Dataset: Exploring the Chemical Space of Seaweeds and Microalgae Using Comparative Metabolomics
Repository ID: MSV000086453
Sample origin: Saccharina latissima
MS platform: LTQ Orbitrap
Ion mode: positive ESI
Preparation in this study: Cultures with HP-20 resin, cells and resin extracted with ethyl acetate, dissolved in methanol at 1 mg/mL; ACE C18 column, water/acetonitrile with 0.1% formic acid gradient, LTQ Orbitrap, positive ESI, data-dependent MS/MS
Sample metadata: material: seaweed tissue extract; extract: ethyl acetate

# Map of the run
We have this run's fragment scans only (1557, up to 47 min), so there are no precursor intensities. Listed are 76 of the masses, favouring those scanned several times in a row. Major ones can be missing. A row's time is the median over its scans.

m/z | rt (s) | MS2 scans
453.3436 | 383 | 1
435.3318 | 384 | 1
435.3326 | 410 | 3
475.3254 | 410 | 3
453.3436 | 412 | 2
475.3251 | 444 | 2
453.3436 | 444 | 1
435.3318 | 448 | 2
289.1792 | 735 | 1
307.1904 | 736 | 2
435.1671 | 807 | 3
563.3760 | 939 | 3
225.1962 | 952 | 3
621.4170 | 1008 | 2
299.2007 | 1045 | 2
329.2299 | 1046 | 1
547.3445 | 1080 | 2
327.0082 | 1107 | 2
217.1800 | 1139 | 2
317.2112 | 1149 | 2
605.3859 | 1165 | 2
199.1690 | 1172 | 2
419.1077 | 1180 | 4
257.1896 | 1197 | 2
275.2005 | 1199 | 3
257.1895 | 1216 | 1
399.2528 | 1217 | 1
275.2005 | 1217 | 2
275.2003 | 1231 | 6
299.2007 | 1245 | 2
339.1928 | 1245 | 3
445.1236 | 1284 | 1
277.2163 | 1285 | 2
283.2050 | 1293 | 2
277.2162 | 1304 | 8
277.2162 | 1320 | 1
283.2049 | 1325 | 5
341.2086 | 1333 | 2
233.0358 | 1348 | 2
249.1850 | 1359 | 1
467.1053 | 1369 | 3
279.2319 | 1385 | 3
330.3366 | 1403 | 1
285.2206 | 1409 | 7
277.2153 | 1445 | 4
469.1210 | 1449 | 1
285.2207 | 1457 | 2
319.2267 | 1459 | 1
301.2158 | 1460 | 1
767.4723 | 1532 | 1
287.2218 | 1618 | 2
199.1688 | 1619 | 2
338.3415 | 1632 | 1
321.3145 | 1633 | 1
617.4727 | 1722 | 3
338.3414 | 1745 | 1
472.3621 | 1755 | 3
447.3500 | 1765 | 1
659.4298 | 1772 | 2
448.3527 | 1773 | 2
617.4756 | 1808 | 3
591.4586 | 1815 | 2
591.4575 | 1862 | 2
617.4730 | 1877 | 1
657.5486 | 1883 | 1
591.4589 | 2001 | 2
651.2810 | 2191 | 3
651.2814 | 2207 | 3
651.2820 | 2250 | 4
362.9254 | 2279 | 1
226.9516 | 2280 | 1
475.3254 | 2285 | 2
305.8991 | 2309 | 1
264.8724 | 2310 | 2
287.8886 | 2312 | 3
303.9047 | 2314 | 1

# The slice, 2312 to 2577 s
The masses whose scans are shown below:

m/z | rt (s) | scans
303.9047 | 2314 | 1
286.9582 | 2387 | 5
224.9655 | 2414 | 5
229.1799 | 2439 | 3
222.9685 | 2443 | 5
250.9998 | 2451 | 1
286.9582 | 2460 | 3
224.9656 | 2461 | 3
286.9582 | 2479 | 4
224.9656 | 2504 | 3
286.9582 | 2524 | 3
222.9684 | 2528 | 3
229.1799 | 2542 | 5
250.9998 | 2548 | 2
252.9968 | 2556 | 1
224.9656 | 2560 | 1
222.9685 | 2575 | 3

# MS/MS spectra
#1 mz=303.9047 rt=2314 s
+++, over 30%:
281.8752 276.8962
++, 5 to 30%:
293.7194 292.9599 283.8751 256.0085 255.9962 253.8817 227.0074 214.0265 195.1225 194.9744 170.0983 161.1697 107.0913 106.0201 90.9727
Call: Reads as inorganic or metal-containing ion.

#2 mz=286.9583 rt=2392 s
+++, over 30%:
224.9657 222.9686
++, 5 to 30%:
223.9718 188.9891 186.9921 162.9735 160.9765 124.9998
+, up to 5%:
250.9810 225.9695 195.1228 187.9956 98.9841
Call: Ion formula probably C6H13Cl3O4P+. What was isolated is the M+2 isotope of that ion.

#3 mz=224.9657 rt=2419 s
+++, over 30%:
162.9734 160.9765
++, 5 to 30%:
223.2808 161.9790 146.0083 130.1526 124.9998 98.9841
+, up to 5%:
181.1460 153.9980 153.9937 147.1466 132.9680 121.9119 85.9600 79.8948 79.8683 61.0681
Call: Reads as inorganic or metal-containing ion.

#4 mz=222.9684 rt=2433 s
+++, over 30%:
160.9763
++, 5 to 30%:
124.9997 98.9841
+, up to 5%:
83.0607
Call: Ion formula probably C4H10Cl2O4P+. Class: Organic phosphoric acids and derivatives. May be an in-source fragment.

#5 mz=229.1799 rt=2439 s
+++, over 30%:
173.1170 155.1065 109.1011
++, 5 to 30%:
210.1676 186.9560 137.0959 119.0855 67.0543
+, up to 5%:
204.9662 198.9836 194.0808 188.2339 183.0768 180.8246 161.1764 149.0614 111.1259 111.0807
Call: C13H25O3+; most likely C13H24O3 as [M+H]+. No structure assigned.
Fragment ions: m/z 173.1170 C9H17O3+ (loss of C4H8) | m/z 155.1065 C9H15O2+ (loss of C4H10O) | m/z 119.0855 C9H11+ | m/z 109.1011 C8H13+ | m/z 67.0543 C5H7+

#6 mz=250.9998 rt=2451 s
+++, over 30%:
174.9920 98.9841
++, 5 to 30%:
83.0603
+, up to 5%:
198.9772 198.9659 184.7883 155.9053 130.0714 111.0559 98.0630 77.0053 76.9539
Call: [M+H]+ of C6H13Cl2O4P; best candidate, uncertain: Bis-(1-chloro-2-propyl) phosphate, CC(CCl)OP(=O)(O)OC(C)CCl. This scan alone may not settle the call.
Candidates for C6H13Cl2O4P [M+H]+, with the chance of each: Bis-(1-chloro-2-propyl) phosphate, CC(CCl)OP(=O)(O)OC(C)CCl 0.58 | something else 0.42

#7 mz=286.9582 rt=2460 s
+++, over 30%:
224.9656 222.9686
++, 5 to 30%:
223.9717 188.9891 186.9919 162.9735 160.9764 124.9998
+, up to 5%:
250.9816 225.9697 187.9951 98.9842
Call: Ion formula probably C6H13Cl3O4P+. What was isolated is the M+2 isotope of that ion.

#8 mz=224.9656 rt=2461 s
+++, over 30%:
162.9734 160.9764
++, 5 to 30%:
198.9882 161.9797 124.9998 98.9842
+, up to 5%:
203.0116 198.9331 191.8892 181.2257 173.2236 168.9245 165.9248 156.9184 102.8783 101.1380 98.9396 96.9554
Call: Reads as inorganic or metal-containing ion.

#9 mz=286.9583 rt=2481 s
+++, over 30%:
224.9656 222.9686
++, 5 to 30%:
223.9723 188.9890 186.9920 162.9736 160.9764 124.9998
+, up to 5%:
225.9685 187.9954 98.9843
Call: Ion formula probably C6H13Cl3O4P+. What was isolated is the M+2 isotope of that ion.

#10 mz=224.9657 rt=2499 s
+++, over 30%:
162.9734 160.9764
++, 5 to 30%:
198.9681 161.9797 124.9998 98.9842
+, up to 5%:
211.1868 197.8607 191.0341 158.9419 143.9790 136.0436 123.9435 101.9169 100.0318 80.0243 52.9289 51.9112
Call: Reads as inorganic or metal-containing ion.

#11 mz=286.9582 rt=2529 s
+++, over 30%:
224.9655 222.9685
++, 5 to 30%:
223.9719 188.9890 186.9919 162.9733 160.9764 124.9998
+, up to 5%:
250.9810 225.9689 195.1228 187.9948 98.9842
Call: Ion formula C6H13Cl3O4P+; adduct and structure open. What was isolated is the M+2 isotope of that ion.

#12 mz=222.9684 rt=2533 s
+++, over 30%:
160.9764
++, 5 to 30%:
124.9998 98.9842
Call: Ion formula probably C4H10Cl2O4P+. Class: Organic phosphoric acids and derivatives. May be an in-source fragment.

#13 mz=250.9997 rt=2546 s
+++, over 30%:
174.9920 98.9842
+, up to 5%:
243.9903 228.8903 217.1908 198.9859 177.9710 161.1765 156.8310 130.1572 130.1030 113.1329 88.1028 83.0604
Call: [M+H]+ of C6H13Cl2O4P; best candidate, uncertain: Bis-(1-chloro-2-propyl) phosphate, CC(CCl)OP(=O)(O)OC(C)CCl. This scan alone may not settle the call.
Candidates for C6H13Cl2O4P [M+H]+, with the chance of each: Bis-(1-chloro-2-propyl) phosphate, CC(CCl)OP(=O)(O)OC(C)CCl 0.64 | something else 0.36

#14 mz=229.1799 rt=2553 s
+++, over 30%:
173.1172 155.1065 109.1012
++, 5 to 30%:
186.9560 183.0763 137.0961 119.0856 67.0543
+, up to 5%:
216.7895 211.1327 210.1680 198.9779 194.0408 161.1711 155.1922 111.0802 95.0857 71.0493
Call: C13H25O3+; most likely C13H24O3 as [M+H]+. No structure assigned.
Fragment ions: m/z 173.1172 C9H17O3+ (loss of C4H8) | m/z 155.1065 C9H15O2+ (loss of C4H10O) | m/z 119.0856 C9H11+ | m/z 111.0802 C7H11O+ | m/z 109.1012 C8H13+ | m/z 95.0857 C7H11+ | m/z 67.0543 C5H7+

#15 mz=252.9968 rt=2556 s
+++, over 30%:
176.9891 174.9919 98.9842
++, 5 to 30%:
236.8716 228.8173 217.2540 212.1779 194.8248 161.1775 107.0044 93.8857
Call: [M+H]+ of C6H13Cl2O4P; best candidate, uncertain: Bis-(1-chloro-2-propyl) phosphate, CC(CCl)OP(=O)(O)OC(C)CCl. What was isolated is the M+2 isotope of that ion.

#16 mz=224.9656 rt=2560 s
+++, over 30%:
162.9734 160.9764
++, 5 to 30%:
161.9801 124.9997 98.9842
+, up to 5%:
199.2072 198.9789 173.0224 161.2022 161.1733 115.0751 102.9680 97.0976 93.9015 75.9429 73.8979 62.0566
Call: Reads as inorganic or metal-containing ion.

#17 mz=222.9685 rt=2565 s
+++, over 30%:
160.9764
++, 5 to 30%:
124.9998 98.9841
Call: Ion formula probably C4H10Cl2O4P+. May be an in-source fragment.

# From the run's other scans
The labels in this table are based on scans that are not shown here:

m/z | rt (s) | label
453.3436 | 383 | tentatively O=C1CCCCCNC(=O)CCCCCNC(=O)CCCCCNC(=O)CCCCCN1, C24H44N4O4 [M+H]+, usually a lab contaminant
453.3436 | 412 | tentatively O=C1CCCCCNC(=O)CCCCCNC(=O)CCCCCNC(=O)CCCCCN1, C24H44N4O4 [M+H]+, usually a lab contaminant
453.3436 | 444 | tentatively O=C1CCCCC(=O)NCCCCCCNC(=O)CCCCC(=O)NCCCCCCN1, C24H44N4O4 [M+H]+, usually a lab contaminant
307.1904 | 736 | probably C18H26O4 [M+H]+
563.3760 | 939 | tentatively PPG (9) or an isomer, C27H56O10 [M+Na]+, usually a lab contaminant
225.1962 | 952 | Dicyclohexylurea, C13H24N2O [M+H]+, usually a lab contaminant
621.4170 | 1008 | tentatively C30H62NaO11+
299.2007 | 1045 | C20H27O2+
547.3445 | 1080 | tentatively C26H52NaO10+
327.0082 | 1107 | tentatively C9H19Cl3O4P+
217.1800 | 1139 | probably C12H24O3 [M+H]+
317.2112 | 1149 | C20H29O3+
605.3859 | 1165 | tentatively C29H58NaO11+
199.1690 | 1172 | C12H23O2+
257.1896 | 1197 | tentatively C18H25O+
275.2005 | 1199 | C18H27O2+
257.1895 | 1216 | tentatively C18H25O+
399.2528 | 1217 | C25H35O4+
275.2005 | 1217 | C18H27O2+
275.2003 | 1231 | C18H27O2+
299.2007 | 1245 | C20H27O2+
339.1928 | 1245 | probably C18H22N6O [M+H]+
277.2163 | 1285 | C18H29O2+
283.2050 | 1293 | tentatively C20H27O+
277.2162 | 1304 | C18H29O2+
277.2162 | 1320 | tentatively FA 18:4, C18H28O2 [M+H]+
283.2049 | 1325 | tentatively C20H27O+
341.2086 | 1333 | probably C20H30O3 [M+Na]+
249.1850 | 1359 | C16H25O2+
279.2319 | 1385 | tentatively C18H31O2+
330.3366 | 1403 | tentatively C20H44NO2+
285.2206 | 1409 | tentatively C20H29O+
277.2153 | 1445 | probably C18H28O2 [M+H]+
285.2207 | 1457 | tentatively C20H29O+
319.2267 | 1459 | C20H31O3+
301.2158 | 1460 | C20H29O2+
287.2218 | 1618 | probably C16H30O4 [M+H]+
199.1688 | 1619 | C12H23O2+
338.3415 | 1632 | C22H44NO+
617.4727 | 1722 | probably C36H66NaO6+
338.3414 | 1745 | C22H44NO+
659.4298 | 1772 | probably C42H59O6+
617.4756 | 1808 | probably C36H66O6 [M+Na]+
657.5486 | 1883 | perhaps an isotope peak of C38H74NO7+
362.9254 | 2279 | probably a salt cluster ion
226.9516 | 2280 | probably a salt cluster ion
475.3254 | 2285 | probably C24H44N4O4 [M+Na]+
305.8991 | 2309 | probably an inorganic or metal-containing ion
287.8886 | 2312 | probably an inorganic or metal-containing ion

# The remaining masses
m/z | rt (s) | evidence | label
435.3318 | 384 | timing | probably [M+H-H2O]+ of the molecule that gives 453.3436 (tentatively O=C1CCCCCNC(=O)CCCCCNC(=O)CCCCCNC(=O)CCCCCN1), usually a lab contaminant
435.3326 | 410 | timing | probably [M+H-H2O]+ of the molecule that gives 453.3436 (tentatively O=C1CCCCCNC(=O)CCCCCNC(=O)CCCCCNC(=O)CCCCCN1), usually a lab contaminant
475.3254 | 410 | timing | probably [M+Na]+ of the molecule that gives 453.3436 (tentatively O=C1CCCCCNC(=O)CCCCCNC(=O)CCCCCNC(=O)CCCCCN1), usually a lab contaminant
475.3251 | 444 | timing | probably [M+Na]+ of the molecule that gives 453.3436 (tentatively O=C1CCCCC(=O)NCCCCCCNC(=O)CCCCC(=O)NCCCCCCN1), usually a lab contaminant
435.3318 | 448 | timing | probably [M+H-H2O]+ of the molecule that gives 453.3436 (tentatively O=C1CCCCC(=O)NCCCCCCNC(=O)CCCCC(=O)NCCCCCCN1), usually a lab contaminant
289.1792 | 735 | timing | probably [M+H-H2O]+ of the molecule that gives 307.1904 (C18H26O4)
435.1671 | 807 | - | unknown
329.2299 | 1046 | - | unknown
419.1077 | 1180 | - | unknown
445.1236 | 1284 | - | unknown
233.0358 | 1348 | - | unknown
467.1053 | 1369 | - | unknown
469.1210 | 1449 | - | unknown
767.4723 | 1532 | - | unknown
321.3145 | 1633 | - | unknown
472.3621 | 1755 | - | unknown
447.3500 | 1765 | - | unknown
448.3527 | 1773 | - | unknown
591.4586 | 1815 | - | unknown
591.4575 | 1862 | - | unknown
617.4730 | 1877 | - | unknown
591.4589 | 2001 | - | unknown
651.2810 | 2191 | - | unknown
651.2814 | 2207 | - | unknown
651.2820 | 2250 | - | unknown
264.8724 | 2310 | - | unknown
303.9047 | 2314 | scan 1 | probably an inorganic or metal-containing ion
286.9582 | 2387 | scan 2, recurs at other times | perhaps an isotope peak of C6H13Cl3O4P+ (perhaps background, or a peak's tail)
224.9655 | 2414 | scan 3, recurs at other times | probably an inorganic or metal-containing ion (perhaps background, or a peak's tail)
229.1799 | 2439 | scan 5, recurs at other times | probably C13H24O3 [M+H]+ (perhaps background, or a peak's tail)
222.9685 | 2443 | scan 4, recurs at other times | tentatively C4H10Cl2O4P+ (perhaps background, or a peak's tail)
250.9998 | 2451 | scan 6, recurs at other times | tentatively Bis-(1-chloro-2-propyl) phosphate, C6H13Cl2O4P [M+H]+, usually a lab contaminant (perhaps background, or a peak's tail)
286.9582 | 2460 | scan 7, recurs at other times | perhaps an isotope peak of C6H13Cl3O4P+ (perhaps background, or a peak's tail)
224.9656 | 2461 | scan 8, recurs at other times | probably an inorganic or metal-containing ion (perhaps background, or a peak's tail)
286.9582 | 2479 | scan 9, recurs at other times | perhaps an isotope peak of C6H13Cl3O4P+ (perhaps background, or a peak's tail)
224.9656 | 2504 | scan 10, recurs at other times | probably an inorganic or metal-containing ion (perhaps background, or a peak's tail)
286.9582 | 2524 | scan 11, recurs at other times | perhaps an isotope peak of C6H13Cl3O4P+ (perhaps background, or a peak's tail)
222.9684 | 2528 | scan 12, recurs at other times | tentatively C4H10Cl2O4P+ (perhaps background, or a peak's tail)
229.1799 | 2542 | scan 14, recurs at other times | probably C13H24O3 [M+H]+ (perhaps background, or a peak's tail)
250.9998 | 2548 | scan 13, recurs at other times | tentatively Bis-(1-chloro-2-propyl) phosphate, C6H13Cl2O4P [M+H]+, usually a lab contaminant (perhaps background, or a peak's tail)
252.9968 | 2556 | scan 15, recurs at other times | perhaps an isotope peak of C6H14Cl2O4P+ (perhaps background, or a peak's tail)
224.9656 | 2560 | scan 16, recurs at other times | probably an inorganic or metal-containing ion (perhaps background, or a peak's tail)
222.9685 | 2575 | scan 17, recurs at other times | tentatively C4H10Cl2O4P+ (perhaps background, or a peak's tail)

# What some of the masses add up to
- At 383 s, 2 masses probably come from one molecule, tentatively O=C1CCCCCNC(=O)CCCCCNC(=O)CCCCCNC(=O)CCCCCN1 (C24H44N4O4), usually a lab contaminant: 453.3436 [M+H]+ and 435.3318 [M+H-H2O]+.
- At 412 s, 3 masses probably come from one molecule, tentatively O=C1CCCCCNC(=O)CCCCCNC(=O)CCCCCNC(=O)CCCCCN1 (C24H44N4O4), usually a lab contaminant: 453.3436 [M+H]+, 475.3254 [M+Na]+ and 435.3326 [M+H-H2O]+.
- At 444 s, 3 masses probably come from one molecule, tentatively O=C1CCCCC(=O)NCCCCCCNC(=O)CCCCC(=O)NCCCCCCN1 (C24H44N4O4), usually a lab contaminant: 453.3436 [M+H]+, 475.3251 [M+Na]+ and 435.3318 [M+H-H2O]+.
- At 736 s, 2 masses probably come from one molecule, C18H26O4: 307.1904 [M+H]+ and 289.1792 [M+H-H2O]+.